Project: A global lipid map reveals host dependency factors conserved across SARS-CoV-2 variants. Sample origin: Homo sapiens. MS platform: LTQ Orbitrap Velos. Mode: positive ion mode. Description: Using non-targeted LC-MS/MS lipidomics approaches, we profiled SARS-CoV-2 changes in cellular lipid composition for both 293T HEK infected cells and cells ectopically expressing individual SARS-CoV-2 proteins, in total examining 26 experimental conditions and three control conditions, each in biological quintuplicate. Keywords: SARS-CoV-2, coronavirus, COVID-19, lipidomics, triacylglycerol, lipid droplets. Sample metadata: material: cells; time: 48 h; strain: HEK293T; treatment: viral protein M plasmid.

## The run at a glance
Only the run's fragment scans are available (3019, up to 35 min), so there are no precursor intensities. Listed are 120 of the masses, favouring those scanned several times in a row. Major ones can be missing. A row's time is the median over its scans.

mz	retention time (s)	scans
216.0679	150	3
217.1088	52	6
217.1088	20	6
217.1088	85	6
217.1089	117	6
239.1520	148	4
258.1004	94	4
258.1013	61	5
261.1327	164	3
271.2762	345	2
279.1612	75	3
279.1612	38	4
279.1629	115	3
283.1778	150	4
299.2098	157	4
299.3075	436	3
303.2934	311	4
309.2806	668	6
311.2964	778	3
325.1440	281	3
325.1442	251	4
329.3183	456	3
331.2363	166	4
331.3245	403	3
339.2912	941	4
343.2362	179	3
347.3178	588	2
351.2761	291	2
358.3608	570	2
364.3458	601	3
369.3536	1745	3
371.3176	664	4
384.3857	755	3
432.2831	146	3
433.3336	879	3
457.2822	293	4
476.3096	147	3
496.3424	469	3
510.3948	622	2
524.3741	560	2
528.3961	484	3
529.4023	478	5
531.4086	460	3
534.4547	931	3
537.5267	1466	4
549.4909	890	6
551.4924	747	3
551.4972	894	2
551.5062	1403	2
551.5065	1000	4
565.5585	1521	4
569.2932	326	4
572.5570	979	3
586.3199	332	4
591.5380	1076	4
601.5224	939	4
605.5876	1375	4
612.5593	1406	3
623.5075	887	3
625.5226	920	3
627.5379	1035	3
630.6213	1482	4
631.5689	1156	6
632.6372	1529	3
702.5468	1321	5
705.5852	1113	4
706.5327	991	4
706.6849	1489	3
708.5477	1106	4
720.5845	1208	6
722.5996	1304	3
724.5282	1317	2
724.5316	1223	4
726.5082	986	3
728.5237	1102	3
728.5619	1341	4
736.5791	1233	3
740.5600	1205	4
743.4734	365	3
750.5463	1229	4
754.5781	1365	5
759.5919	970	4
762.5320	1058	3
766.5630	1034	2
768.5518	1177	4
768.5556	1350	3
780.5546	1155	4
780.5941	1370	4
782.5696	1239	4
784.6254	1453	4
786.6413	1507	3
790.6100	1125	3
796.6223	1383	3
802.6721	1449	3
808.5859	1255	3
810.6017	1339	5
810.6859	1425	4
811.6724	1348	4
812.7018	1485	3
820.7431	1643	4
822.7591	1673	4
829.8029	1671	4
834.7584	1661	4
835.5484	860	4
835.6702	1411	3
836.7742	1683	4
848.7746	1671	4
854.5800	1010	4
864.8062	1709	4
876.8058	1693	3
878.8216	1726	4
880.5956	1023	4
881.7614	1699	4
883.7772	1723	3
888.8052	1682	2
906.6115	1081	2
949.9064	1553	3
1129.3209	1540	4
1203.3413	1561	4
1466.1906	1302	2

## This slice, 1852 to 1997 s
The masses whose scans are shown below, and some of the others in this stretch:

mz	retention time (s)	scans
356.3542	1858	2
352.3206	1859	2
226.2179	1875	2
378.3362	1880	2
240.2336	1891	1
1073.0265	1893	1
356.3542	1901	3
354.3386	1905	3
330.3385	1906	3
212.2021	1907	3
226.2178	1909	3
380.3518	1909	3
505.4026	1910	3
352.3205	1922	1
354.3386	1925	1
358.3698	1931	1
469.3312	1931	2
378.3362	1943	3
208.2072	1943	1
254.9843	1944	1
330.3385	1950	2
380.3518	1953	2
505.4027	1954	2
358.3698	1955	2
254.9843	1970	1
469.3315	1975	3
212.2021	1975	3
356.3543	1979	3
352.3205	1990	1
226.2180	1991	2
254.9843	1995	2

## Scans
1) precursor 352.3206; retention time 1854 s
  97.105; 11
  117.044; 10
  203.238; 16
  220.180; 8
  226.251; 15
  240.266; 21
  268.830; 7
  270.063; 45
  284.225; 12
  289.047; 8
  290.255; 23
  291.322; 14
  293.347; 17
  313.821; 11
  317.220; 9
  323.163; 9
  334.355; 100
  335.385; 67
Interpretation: The ion is C20H43NNaO2+. This ion alone may not settle the call. Much of the strong signal is not assigned to this ion.

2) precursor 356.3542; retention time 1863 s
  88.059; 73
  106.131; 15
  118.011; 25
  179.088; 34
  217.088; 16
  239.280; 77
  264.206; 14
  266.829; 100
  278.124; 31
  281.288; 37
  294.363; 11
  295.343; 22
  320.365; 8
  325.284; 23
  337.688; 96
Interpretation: The ion is C22H46NO2+. Much of the strong signal is not assigned to this ion.

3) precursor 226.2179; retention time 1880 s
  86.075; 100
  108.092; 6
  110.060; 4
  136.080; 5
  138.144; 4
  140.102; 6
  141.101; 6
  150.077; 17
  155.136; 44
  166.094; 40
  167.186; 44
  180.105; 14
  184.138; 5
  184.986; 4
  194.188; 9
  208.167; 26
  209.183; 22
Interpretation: Ion formula probably C14H28NO+. A better scan would help confirm this. Much of the strong signal is not assigned to this ion.

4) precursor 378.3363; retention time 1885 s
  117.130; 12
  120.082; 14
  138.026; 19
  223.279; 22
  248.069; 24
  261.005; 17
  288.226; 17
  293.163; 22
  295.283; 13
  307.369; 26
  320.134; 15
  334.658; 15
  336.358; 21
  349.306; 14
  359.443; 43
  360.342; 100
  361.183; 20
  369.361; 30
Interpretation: The ion is C22H45NNaO2+. This ion alone may not settle the call. Much of the strong signal is not assigned to this ion.

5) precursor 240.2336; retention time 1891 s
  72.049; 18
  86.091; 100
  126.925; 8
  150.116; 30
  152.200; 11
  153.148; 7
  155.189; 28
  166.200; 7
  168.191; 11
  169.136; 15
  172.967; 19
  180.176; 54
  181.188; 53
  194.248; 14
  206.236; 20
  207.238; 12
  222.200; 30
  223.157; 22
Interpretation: Ion formula probably C15H30NO+. A better scan would help confirm this. Much of the strong signal is not assigned to this ion.

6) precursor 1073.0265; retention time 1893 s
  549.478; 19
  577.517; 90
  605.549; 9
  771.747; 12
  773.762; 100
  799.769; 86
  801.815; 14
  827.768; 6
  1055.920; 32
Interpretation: Ion formula probably C69H134NO6+.

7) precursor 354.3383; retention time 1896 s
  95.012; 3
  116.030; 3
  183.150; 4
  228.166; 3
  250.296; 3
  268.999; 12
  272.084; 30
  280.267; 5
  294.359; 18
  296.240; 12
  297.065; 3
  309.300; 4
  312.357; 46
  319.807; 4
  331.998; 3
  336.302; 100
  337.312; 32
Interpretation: The ion is C22H44NO2+.

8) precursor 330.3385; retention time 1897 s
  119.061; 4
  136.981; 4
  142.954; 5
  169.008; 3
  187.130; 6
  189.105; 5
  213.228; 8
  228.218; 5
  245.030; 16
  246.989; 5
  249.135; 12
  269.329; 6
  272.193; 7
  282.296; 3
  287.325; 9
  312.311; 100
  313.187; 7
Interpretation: Ion formula probably C20H44NO2+. Much of the strong signal is not assigned to this ion.

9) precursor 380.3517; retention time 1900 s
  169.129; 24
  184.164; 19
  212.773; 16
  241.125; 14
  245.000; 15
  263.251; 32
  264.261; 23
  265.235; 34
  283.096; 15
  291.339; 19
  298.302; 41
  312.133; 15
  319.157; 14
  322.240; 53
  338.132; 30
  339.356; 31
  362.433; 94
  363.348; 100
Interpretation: Ion formula probably C22H47NNaO2+. This ion alone may not settle the call.

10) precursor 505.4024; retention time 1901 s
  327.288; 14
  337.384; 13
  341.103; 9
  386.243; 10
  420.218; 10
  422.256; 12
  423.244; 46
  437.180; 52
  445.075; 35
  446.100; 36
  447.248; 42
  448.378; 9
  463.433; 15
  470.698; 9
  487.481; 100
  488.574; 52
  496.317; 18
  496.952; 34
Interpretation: Ion formula probably C30H53N2O4+. A better scan would help confirm this. Much of the strong signal is not assigned to this ion.

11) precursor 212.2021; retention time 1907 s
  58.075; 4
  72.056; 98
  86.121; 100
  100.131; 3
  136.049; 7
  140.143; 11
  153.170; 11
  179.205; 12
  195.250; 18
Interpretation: Ion formula probably C13H26NO+. A better scan would help confirm this. Much of the strong signal is not assigned to this ion.

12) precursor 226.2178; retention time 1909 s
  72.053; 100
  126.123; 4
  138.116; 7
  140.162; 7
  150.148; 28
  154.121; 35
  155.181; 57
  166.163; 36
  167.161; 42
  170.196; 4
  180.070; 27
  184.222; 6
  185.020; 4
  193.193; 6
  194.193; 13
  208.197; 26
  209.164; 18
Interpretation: Ion formula probably C14H28NO+. A better scan would help confirm this. Much of the strong signal is not assigned to this ion.

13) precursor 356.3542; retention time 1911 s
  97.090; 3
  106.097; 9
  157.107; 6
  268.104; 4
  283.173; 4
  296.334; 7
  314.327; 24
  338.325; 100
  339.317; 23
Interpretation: The ion is C22H46NO2+. Much of the strong signal is not assigned to this ion.

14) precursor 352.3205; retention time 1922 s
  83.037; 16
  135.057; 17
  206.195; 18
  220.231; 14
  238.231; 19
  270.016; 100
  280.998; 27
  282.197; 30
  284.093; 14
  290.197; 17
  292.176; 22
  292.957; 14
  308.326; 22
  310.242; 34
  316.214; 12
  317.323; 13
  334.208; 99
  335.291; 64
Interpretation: Ion formula probably C20H43NNaO2+. This ion alone may not settle the call. Much of the strong signal is not assigned to this ion.

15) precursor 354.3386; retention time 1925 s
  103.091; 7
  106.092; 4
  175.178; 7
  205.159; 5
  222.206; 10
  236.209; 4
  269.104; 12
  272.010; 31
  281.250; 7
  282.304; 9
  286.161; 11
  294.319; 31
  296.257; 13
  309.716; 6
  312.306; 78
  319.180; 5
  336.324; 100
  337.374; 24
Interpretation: Ion formula probably C22H44NO2+. Much of the strong signal is not assigned to this ion.

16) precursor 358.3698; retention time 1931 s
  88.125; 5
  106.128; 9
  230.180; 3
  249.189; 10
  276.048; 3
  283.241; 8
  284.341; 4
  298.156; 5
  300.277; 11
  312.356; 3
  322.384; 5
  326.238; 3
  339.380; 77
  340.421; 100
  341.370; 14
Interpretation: Ion formula probably C22H48NO2+. Much of the strong signal is not assigned to this ion.

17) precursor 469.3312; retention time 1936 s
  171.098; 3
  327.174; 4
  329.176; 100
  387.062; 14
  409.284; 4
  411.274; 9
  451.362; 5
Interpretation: Ion formula probably C28H46NaO4+. A better scan would help confirm this. Much of the strong signal is not assigned to this ion.

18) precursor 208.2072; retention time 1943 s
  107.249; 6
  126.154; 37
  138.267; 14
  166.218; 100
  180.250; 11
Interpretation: Ion formula probably C14H26N+. Much of the strong signal is not assigned to this ion.

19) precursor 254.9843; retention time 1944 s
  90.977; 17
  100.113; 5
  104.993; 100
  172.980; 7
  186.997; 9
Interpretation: Probably not a sample metabolite as such: salt cluster ion, C5H7O6Na4+. (p = 0.97)

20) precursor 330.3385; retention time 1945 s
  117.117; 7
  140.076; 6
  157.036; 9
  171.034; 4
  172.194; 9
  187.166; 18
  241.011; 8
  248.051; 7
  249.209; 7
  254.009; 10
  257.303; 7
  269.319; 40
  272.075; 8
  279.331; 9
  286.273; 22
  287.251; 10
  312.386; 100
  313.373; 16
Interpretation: Ion formula probably C20H44NO2+. Much of the strong signal is not assigned to this ion.

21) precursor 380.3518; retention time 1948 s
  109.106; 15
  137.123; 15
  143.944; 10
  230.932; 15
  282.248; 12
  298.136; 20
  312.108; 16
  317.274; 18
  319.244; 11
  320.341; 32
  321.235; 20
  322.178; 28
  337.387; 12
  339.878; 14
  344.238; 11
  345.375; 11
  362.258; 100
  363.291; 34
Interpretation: Ion formula probably C22H47NNaO2+. This ion alone may not settle the call. Much of the strong signal is not assigned to this ion.

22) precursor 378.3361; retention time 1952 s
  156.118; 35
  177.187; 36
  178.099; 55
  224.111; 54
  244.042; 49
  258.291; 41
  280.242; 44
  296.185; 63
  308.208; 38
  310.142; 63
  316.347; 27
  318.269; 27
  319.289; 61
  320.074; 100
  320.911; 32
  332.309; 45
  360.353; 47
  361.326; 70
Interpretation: The ion is C22H45NNaO2+. This ion alone may not settle the call. Much of the strong signal is not assigned to this ion.

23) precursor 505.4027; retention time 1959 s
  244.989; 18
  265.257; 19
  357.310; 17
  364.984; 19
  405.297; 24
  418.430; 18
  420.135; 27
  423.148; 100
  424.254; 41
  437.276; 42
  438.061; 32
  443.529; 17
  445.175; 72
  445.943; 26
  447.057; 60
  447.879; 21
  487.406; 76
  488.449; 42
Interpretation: Ion formula probably C30H53N2O4+. A better scan would help confirm this. Much of the strong signal is not assigned to this ion.

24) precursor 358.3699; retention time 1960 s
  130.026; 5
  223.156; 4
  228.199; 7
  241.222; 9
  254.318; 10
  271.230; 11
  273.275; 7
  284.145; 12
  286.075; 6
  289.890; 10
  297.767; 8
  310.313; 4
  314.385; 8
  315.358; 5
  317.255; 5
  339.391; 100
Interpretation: Ion formula probably C22H48NO2+.

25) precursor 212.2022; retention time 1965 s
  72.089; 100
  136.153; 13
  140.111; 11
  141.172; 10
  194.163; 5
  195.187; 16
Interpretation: Ion formula probably C13H26NO+. Much of the strong signal is not assigned to this ion.

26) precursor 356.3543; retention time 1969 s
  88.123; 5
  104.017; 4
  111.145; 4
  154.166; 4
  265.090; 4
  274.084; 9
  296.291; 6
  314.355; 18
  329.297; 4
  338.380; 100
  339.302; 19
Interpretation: The ion is C22H46NO2+. Much of the strong signal is not assigned to this ion.

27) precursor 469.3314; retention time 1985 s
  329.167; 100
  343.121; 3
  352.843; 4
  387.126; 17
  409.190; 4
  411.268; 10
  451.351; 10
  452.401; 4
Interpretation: Ion formula probably C28H46NaO4+. A better scan would help confirm this. Much of the strong signal is not assigned to this ion.

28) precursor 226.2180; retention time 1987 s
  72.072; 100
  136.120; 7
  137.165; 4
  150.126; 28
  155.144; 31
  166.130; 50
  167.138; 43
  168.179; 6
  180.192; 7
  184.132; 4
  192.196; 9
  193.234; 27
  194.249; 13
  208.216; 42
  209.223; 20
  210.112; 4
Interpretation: Ion formula probably C14H28NO+. A better scan would help confirm this. Much of the strong signal is not assigned to this ion.

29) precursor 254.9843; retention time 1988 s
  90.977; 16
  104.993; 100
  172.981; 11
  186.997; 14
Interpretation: Probably not a sample metabolite as such: salt cluster ion, C5H7O6Na4+. (p = 0.97)

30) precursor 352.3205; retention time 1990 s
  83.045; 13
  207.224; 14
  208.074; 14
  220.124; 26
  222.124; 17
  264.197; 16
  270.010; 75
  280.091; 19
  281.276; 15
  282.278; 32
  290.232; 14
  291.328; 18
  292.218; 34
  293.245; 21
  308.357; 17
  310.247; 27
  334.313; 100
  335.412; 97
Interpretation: Ion formula probably C20H43NNaO2+. This ion alone may not settle the call. Much of the strong signal is not assigned to this ion.

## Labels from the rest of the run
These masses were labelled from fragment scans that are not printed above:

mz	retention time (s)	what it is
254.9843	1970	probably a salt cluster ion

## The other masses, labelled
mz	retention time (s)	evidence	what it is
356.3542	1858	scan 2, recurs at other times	probably C22H46NO2+ (the spectrum may be mixed) (perhaps background, or a peak's tail)
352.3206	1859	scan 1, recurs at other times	probably C20H43NNaO2+ (the spectrum may be mixed) (perhaps background, or a peak's tail)
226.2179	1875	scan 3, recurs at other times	tentatively C14H28NO+ (the spectrum may be mixed) (perhaps background, or a peak's tail)
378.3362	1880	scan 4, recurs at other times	probably C22H45NNaO2+ (the spectrum may be mixed) (perhaps background, or a peak's tail)
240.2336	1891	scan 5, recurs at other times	tentatively C15H30NO+ (the spectrum may be mixed) (perhaps background, or a peak's tail)
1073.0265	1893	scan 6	tentatively C69H134NO6+
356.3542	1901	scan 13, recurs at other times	probably C22H46NO2+ (the spectrum may be mixed) (perhaps background, or a peak's tail)
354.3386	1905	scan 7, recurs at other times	probably C22H44NO2+ (perhaps background, or a peak's tail)
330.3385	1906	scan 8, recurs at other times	tentatively C20H44NO2+ (the spectrum may be mixed) (perhaps background, or a peak's tail)
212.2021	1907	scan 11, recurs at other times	tentatively C13H26NO+ (the spectrum may be mixed) (perhaps background, or a peak's tail)
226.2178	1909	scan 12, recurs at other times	tentatively C14H28NO+ (the spectrum may be mixed) (perhaps background, or a peak's tail)
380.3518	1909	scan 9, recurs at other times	tentatively C22H47NNaO2+ (perhaps background, or a peak's tail)
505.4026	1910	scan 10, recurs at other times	tentatively C30H53N2O4+ (the spectrum may be mixed) (perhaps background, or a peak's tail)
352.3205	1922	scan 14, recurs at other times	tentatively C20H43NNaO2+ (the spectrum may be mixed) (perhaps background, or a peak's tail)
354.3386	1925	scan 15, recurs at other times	tentatively C22H44NO2+ (the spectrum may be mixed) (perhaps background, or a peak's tail)
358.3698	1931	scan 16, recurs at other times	tentatively C22H48NO2+ (the spectrum may be mixed) (perhaps background, or a peak's tail)
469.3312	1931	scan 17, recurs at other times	tentatively C28H46NaO4+ (the spectrum may be mixed) (perhaps background, or a peak's tail)
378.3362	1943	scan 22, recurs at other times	probably C22H45NNaO2+ (the spectrum may be mixed) (perhaps background, or a peak's tail)
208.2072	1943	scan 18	tentatively C14H26N+ (the spectrum may be mixed)
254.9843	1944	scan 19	probably a salt cluster ion
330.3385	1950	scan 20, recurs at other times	tentatively C20H44NO2+ (the spectrum may be mixed) (perhaps background, or a peak's tail)
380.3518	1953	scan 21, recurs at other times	tentatively C22H47NNaO2+ (the spectrum may be mixed) (perhaps background, or a peak's tail)
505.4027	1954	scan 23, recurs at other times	tentatively C30H53N2O4+ (the spectrum may be mixed) (perhaps background, or a peak's tail)
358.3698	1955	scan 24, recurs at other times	tentatively C22H48NO2+ (perhaps background, or a peak's tail)
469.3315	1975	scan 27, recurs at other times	tentatively C28H46NaO4+ (the spectrum may be mixed) (perhaps background, or a peak's tail)
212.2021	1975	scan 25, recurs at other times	tentatively C13H26NO+ (the spectrum may be mixed) (perhaps background, or a peak's tail)
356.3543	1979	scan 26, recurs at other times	probably C22H46NO2+ (the spectrum may be mixed) (perhaps background, or a peak's tail)
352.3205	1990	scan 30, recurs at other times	tentatively C20H43NNaO2+ (the spectrum may be mixed) (perhaps background, or a peak's tail)
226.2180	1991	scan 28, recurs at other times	tentatively C14H28NO+ (the spectrum may be mixed) (perhaps background, or a peak's tail)
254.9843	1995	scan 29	probably a salt cluster ion